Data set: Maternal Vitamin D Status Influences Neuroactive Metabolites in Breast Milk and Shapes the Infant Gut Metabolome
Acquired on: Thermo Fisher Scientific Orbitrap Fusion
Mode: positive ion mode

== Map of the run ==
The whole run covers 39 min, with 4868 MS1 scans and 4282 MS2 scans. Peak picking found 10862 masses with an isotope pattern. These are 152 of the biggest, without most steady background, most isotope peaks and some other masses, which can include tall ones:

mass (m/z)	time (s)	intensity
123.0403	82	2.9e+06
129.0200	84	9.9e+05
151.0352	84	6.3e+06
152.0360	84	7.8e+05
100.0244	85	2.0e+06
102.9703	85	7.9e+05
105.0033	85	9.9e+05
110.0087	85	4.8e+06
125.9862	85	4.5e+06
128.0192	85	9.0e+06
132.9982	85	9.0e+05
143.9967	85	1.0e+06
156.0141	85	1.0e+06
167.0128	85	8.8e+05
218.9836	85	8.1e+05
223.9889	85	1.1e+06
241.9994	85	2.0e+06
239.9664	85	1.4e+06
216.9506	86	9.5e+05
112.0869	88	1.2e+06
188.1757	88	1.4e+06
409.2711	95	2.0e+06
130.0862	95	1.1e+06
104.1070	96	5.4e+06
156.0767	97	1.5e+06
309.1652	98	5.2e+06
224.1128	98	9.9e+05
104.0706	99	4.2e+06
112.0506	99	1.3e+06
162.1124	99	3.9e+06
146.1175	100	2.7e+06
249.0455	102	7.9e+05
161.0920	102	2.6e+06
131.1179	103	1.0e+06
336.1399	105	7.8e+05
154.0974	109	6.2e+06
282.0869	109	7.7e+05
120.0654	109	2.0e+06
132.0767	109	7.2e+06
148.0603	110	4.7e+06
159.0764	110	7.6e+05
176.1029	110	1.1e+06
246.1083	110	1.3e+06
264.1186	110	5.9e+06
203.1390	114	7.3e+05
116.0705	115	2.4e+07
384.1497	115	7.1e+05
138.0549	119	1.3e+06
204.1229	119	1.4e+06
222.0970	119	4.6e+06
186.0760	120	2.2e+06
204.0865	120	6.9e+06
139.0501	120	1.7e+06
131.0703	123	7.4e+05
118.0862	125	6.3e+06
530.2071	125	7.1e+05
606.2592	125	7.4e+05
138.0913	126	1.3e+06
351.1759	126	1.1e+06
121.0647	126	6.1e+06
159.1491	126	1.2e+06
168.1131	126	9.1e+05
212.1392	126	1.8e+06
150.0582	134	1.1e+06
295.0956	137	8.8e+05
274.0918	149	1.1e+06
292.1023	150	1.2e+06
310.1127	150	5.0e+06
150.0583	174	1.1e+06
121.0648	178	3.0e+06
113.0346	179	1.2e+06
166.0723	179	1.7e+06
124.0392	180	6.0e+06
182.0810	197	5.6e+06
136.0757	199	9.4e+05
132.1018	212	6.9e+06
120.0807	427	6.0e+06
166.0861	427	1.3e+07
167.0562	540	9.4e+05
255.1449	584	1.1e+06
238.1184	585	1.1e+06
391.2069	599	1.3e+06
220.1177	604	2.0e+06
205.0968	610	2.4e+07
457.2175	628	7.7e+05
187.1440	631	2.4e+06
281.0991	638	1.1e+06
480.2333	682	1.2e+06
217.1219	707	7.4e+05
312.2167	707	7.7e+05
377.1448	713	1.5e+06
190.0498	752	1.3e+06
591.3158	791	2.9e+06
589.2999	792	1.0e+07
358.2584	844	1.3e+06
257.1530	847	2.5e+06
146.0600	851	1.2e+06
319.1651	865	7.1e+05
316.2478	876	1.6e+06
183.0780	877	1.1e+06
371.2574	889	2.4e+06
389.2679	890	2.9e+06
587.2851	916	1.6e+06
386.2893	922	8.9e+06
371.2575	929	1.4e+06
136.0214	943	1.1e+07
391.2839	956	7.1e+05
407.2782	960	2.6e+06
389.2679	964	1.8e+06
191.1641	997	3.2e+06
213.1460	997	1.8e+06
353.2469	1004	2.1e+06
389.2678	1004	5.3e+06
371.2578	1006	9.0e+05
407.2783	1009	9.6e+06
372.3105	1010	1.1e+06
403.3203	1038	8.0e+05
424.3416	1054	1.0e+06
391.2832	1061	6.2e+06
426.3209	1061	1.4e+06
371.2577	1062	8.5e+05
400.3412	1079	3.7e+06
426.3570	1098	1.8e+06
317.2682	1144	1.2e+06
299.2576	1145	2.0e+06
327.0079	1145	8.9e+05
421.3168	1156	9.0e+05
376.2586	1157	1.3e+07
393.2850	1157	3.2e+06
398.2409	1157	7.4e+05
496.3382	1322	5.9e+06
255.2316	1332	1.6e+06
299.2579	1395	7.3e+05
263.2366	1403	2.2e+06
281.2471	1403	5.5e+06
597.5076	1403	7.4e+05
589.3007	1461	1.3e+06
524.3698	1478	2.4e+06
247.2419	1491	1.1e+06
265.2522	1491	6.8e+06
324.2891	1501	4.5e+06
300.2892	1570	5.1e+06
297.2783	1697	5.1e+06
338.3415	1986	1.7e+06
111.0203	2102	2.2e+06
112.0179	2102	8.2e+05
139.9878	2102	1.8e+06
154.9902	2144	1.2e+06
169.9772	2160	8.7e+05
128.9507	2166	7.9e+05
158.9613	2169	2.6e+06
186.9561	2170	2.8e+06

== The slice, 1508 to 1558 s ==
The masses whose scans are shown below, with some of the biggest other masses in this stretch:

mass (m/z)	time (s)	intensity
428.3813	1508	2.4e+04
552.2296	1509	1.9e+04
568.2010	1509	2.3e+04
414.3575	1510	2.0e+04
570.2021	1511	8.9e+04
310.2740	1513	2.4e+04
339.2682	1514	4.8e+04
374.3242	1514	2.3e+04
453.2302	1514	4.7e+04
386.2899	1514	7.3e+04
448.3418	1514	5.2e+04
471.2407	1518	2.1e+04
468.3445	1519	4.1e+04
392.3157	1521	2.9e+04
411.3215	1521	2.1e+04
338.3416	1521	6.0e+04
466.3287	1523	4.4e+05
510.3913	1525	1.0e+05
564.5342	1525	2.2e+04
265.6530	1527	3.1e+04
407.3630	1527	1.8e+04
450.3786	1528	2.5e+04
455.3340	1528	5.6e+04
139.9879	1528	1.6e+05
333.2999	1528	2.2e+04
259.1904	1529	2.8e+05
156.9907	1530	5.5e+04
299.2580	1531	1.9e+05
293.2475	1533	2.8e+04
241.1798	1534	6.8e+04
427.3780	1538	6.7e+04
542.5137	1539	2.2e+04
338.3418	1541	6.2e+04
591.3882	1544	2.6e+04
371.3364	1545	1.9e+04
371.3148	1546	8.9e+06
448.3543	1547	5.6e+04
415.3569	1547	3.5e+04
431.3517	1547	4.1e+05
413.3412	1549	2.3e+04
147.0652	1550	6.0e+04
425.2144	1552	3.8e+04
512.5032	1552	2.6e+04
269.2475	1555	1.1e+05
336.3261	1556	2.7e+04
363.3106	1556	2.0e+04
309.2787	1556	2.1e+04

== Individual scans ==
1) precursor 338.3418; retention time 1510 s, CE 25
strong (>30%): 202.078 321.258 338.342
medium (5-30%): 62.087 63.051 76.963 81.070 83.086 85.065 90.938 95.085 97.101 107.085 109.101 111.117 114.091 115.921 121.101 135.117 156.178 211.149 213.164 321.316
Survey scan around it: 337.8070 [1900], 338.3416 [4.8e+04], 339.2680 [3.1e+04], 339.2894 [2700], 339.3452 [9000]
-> Ion formula probably C22H44NO+. Confidence 0.76.
Possible structures for C22H43NO [M+H]+ (probability): N-Cyclohexanecarbonylpentadecylamine, NCCCCCCCCCCCCCCCC(=O)C1CCCCC1: 0.10 | other: 0.90
Fragment ions: 81.070 = C6H9+ | 83.086 = C6H11+ | 85.065 = C5H9O+ | 95.085 = C7H11+ | 97.101 = C7H13+ | 107.085 = C8H11+ | 109.101 = C8H13+ | 111.117 = C8H15+ | 114.091 = C6H12NO+ | 121.101 = C9H13+ | 135.117 = C10H15+ | 321.316 = C22H41O+ (loss of NH3) | 338.342 = precursor

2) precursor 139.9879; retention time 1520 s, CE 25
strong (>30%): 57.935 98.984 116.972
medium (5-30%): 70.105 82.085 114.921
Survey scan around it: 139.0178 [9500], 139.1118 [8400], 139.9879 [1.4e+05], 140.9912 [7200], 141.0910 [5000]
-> Likely inorganic or metal-containing ion. Confidence 0.80.

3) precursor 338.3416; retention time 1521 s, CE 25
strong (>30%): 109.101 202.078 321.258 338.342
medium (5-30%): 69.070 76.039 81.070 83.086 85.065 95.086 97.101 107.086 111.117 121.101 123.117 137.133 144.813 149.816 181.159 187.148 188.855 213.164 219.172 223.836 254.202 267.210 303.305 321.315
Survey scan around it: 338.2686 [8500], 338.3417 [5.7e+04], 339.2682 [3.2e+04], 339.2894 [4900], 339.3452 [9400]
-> Composition C22H44NO+; not identified further. Confidence 0.96.
Fragment ions: 69.070 = C5H9+ | 81.070 = C6H9+ | 83.086 = C6H11+ | 85.065 = C5H9O+ | 95.086 = C7H11+ | 97.101 = C7H13+ | 107.086 = C8H11+ | 109.101 = C8H13+ | 111.117 = C8H15+ | 121.101 = C9H13+ | 123.117 = C9H15+ | 137.133 = C10H17+ | 181.159 = C12H21O+ | 303.305 = C22H39+ (loss of H2O + NH3) | 321.315 = C22H41O+ (loss of NH3) | 338.342 = precursor

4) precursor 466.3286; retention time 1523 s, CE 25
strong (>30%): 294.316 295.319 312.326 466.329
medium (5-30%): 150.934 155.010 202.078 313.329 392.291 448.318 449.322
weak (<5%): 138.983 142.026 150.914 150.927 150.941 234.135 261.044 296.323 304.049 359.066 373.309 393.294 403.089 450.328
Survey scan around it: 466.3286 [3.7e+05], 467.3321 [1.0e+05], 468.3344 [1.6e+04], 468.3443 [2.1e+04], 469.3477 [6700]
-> Likely formula C23H48NO6P ([M+H]+, ion C23H49NO6P+). Confidence 0.96.
Possible structures for C23H48NO6P [M+H]+ (probability): CCCCCCCCC=CCCCCCCCCNCCOP(=O)(O)OCC(O)CO (in silico): 0.09 | other: 0.91
Fragment ions: 155.010 = C3H8O5P+ | 294.316 = C20H40N+ | 312.326 = C20H42NO+ | 392.291 = C20H43NO4P+ (loss of C3H6O2) | 448.318 = C23H47NO5P+ (loss of H2O) | 466.329 = precursor

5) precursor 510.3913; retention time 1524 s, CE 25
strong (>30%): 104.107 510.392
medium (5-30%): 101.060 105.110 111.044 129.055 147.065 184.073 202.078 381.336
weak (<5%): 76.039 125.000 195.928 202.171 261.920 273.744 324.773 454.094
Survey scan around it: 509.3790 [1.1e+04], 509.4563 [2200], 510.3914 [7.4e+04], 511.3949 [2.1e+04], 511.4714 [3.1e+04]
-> Probably LPC O-18:0, C26H56NO6P, as [M+H]+. Confidence 0.72.
Fragment ions: 101.060 = C5H9O2+ | 104.107 = C5H14NO+ | 111.044 = C6H7O2+ | 125.000 = C2H6O4P+ | 129.055 = C6H9O3+ | 184.073 = C5H15NO4P+ | 381.336 = C24H45O3+ | 510.392 = precursor

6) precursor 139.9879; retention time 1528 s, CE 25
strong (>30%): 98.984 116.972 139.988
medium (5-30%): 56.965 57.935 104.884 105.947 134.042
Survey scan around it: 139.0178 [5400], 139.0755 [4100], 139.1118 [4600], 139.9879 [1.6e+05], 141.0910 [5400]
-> Likely inorganic or metal-containing ion. Confidence 0.80.

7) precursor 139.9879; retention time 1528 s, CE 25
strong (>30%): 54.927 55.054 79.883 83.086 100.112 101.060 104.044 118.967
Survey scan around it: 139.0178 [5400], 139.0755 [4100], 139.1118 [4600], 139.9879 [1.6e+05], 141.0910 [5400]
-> Likely inorganic or metal-containing ion. A better scan would help confirm this. Confidence 0.78.

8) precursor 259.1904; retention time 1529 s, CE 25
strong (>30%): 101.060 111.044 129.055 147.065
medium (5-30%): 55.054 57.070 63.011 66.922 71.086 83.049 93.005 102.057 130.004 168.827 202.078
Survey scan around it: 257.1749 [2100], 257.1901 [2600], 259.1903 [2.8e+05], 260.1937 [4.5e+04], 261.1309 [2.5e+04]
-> [M+H]+ of C14H26O4; probably Mono(2-ethylhexyl) adipate, CCCCC(CC)COC(=O)CCCCC(=O)O or a near isomer. Confidence 0.81. Likely class: Fatty Acyls.
Possible structures for C14H26O4 [M+H]+ (probability): Mono(2-ethylhexyl) adipate, CCCCC(CC)COC(=O)CCCCC(=O)O: 0.20 | Diisobutyl adipate, CC(C)COC(=O)CCCCC(=O)OCC(C)C: 0.04 | other: 0.76
Fragment ions: 55.054 = C4H7+ | 57.070 = C4H9+ | 71.086 = C5H11+ | 83.049 = C5H7O+ | 101.060 = C5H9O2+ | 111.044 = C6H7O2+ | 129.055 = C6H9O3+ | 147.065 = C6H11O4+

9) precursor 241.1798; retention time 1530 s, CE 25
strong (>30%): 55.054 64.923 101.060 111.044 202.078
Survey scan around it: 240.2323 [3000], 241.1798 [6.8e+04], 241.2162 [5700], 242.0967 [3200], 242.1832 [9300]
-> Composition C14H25O3+; not identified further. Confidence 0.93.
Fragment ions: 55.054 = C4H7+ | 101.060 = C5H9O2+ | 111.044 = C6H7O2+

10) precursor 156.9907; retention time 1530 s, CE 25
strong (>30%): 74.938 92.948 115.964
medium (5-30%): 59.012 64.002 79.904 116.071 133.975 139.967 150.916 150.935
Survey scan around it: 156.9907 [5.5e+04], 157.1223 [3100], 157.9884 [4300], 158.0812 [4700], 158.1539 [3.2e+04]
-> Likely inorganic or metal-containing ion. Confidence 0.80.

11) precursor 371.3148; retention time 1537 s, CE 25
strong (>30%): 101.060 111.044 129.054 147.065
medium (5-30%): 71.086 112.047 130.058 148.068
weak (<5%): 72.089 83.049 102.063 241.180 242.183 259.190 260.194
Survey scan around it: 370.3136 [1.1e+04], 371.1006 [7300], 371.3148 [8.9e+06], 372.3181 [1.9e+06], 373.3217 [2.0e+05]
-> Di(2-ethylhexyl) adipate, C22H42O4, [M+H]+, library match (level 2). SMILES C(C)CCC(CC)COC(=O)CCCCC(=O)OCC(CC)CCCC.
Fragment ions: 71.086 = C5H11+ | 83.049 = C5H7O+ | 101.060 = C5H9O2+ | 111.044 = C6H7O2+ | 129.054 = C6H9O3+ | 147.065 = C6H11O4+ | 241.180 = C14H25O3+ | 259.190 = C14H27O4+

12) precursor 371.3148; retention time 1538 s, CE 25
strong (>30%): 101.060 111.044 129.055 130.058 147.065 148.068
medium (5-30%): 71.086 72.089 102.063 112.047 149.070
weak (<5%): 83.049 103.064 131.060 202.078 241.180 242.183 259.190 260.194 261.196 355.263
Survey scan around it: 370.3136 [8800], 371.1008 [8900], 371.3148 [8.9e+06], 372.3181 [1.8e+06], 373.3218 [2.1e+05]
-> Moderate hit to Di(2-ethylhexyl) adipate, O(CC(CC)CCCC)C(=O)CCCCC(=O)OCC(CC)CCCC; C22H42O4 as [M+H]+. The formula is firmer than the structure.
Fragment ions: 71.086 = C5H11+ | 83.049 = C5H7O+ | 101.060 = C5H9O2+ | 111.044 = C6H7O2+ | 129.055 = C6H9O3+ | 147.065 = C6H11O4+ | 241.180 = C14H25O3+ | 259.190 = C14H27O4+

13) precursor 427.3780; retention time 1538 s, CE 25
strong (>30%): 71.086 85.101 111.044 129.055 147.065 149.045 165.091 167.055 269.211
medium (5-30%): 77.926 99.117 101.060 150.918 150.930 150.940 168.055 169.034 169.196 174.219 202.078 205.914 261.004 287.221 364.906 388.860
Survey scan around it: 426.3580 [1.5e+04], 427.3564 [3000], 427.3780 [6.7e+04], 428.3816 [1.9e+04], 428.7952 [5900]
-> Likely formula C26H50O4 ([M+H]+, ion C26H51O4+). Confidence 0.97. Likely class: Fatty Acyls.
Possible structures for C26H50O4 [M+H]+ (probability): bis(8-methylnonyl) hexanedioate, CC(C)CCCCCCCOC(=O)CCCCC(=O)OCCCCCCCC(C)C: 0.13 | didecyl hexanedioate, CCCCCCCCCCOC(=O)CCCCC(=O)OCCCCCCCCCC: 0.05 | CC(C)CCCC(C)CCOC(=O)CCCCC(=O)OCCC(C)CCCC(C)C (in silico): 0.04 | bis(5-methyl-2-propan-2-ylhexyl) hexanedioate, CC(C)CCC(COC(=O)CCCCC(=O)OCC(CCC(C)C)C(C)C)C(C)C: 0.04 | bis(2-ethyloctyl) hexanedioate, CCCCCCC(CC)COC(=O)CCCCC(=O)OCC(CC)CCCCCC: 0.04 | other: 0.70
Fragment ions: 71.086 = C5H11+ | 85.101 = C6H13+ | 99.117 = C7H15+ | 101.060 = C5H9O2+ | 111.044 = C6H7O2+ | 129.055 = C6H9O3+ | 147.065 = C6H11O4+ | 165.091 = C10H13O2+ | 269.211 = C16H29O3+ | 287.221 = C16H31O4+

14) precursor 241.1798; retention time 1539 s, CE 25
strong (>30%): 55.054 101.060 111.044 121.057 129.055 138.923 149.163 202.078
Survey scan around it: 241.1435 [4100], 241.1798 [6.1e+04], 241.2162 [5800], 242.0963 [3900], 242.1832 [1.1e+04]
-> Composition C14H25O3+; not identified further. Confidence 0.93.
Fragment ions: 55.054 = C4H7+ | 101.060 = C5H9O2+ | 111.044 = C6H7O2+ | 129.055 = C6H9O3+

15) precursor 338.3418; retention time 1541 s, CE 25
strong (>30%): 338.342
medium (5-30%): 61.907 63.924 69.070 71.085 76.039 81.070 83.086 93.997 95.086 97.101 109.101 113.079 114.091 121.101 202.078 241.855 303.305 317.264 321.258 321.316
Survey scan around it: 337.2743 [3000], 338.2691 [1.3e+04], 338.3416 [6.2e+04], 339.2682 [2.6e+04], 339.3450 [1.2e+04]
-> Composition C22H44NO+; not identified further. Confidence 0.97.
Fragment ions: 69.070 = C5H9+ | 71.085 = C5H11+ | 81.070 = C6H9+ | 83.086 = C6H11+ | 95.086 = C7H11+ | 97.101 = C7H13+ | 109.101 = C8H13+ | 114.091 = C6H12NO+ | 121.101 = C9H13+ | 303.305 = C22H39+ (loss of H2O + NH3) | 321.316 = C22H41O+ (loss of NH3) | 338.342 = precursor

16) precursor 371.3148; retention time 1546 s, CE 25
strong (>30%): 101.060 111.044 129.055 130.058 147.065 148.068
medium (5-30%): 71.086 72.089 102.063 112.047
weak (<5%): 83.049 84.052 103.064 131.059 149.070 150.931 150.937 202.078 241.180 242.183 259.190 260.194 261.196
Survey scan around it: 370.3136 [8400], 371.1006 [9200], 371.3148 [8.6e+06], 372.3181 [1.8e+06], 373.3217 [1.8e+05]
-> [M+H]+ of C22H42O4. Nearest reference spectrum Di(2-ethylhexyl) adipate, CCCCC(CC)COC(=O)CCCCC(=O)OCC(CC)CCCC; the fit is partial, so an isomer is as likely. Class: Lipids and lipid-like molecules > Fatty Acyls.
Fragment ions: 71.086 = C5H11+ | 83.049 = C5H7O+ | 101.060 = C5H9O2+ | 111.044 = C6H7O2+ | 129.055 = C6H9O3+ | 147.065 = C6H11O4+ | 241.180 = C14H25O3+ | 259.190 = C14H27O4+

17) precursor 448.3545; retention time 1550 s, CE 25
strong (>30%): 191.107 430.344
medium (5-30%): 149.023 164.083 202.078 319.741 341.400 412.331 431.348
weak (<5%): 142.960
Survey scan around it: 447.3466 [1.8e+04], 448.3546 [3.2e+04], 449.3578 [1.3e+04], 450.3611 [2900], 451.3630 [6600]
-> Neutral losses: H2O to 430.344. Formula candidates: C24H51NO4P+ 0.36. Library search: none.

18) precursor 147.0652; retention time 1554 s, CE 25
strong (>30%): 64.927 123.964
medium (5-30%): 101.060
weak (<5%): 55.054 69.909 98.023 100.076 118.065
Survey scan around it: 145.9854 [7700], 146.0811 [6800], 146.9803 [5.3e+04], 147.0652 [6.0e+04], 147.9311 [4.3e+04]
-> Composition C6H11O4+; not identified further. Much of the strong signal is not assigned to this ion.

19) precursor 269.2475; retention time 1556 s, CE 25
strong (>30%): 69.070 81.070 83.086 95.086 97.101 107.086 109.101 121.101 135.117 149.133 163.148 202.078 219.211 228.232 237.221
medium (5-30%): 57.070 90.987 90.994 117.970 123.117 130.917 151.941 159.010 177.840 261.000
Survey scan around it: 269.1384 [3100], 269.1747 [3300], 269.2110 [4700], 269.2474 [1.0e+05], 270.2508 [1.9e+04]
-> Composition C17H33O2+; not identified further. Confidence 1.00. Likely class: Fatty Acyls.
Fragment ions: 57.070 = C4H9+ | 69.070 = C5H9+ | 81.070 = C6H9+ | 83.086 = C6H11+ | 95.086 = C7H11+ | 97.101 = C7H13+ | 107.086 = C8H11+ | 109.101 = C8H13+ | 121.101 = C9H13+ | 123.117 = C9H15+ | 135.117 = C10H15+ | 219.211 = C16H27+ | 237.221 = C16H29O+ (loss of CH4O)

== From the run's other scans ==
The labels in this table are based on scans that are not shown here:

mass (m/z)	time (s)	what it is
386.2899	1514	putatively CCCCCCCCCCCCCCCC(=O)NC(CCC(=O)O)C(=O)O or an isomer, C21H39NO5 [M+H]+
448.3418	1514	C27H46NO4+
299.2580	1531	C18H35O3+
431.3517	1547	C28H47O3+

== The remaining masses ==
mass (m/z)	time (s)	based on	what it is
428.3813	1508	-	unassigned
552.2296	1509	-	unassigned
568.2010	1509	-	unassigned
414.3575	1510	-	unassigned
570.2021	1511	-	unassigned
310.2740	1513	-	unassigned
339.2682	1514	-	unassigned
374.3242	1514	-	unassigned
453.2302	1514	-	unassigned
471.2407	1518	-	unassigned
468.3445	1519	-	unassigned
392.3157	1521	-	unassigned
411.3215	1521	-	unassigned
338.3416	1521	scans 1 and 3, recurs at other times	tentatively C22H44NO+ (perhaps background, or a peak's tail)
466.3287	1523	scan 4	probably C23H48NO6P [M+H]+
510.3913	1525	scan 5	likely LPC O-18:0, C26H56NO6P [M+H]+
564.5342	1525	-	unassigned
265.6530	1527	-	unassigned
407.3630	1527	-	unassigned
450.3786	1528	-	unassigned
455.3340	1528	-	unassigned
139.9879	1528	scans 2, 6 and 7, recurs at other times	probably an inorganic or metal-containing ion (perhaps background, or a peak's tail)
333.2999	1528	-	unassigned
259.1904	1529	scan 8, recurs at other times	likely Mono(2-ethylhexyl) adipate or an isomer, C14H26O4 [M+H]+, usually a lab contaminant (perhaps background, or a peak's tail)
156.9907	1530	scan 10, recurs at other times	probably an inorganic or metal-containing ion (perhaps background, or a peak's tail)
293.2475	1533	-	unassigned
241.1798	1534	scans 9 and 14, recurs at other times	C14H25O3+ (perhaps background, or a peak's tail)
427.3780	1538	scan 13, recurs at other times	probably C26H50O4 [M+H]+ (perhaps background, or a peak's tail)
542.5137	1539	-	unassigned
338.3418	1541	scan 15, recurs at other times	C22H44NO+ (perhaps background, or a peak's tail)
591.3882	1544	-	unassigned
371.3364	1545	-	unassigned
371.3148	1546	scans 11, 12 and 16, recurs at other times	putatively Di(2-ethylhexyl) adipate, C22H42O4 [M+H]+, usually a lab contaminant (perhaps background, or a peak's tail)
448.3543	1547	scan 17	unassigned
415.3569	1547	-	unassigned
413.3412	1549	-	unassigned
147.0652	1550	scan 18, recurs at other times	probably C6H11O4+ (the spectrum may be mixed) (perhaps background, or a peak's tail)
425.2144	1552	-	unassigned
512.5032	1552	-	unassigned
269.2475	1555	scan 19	C17H33O2+
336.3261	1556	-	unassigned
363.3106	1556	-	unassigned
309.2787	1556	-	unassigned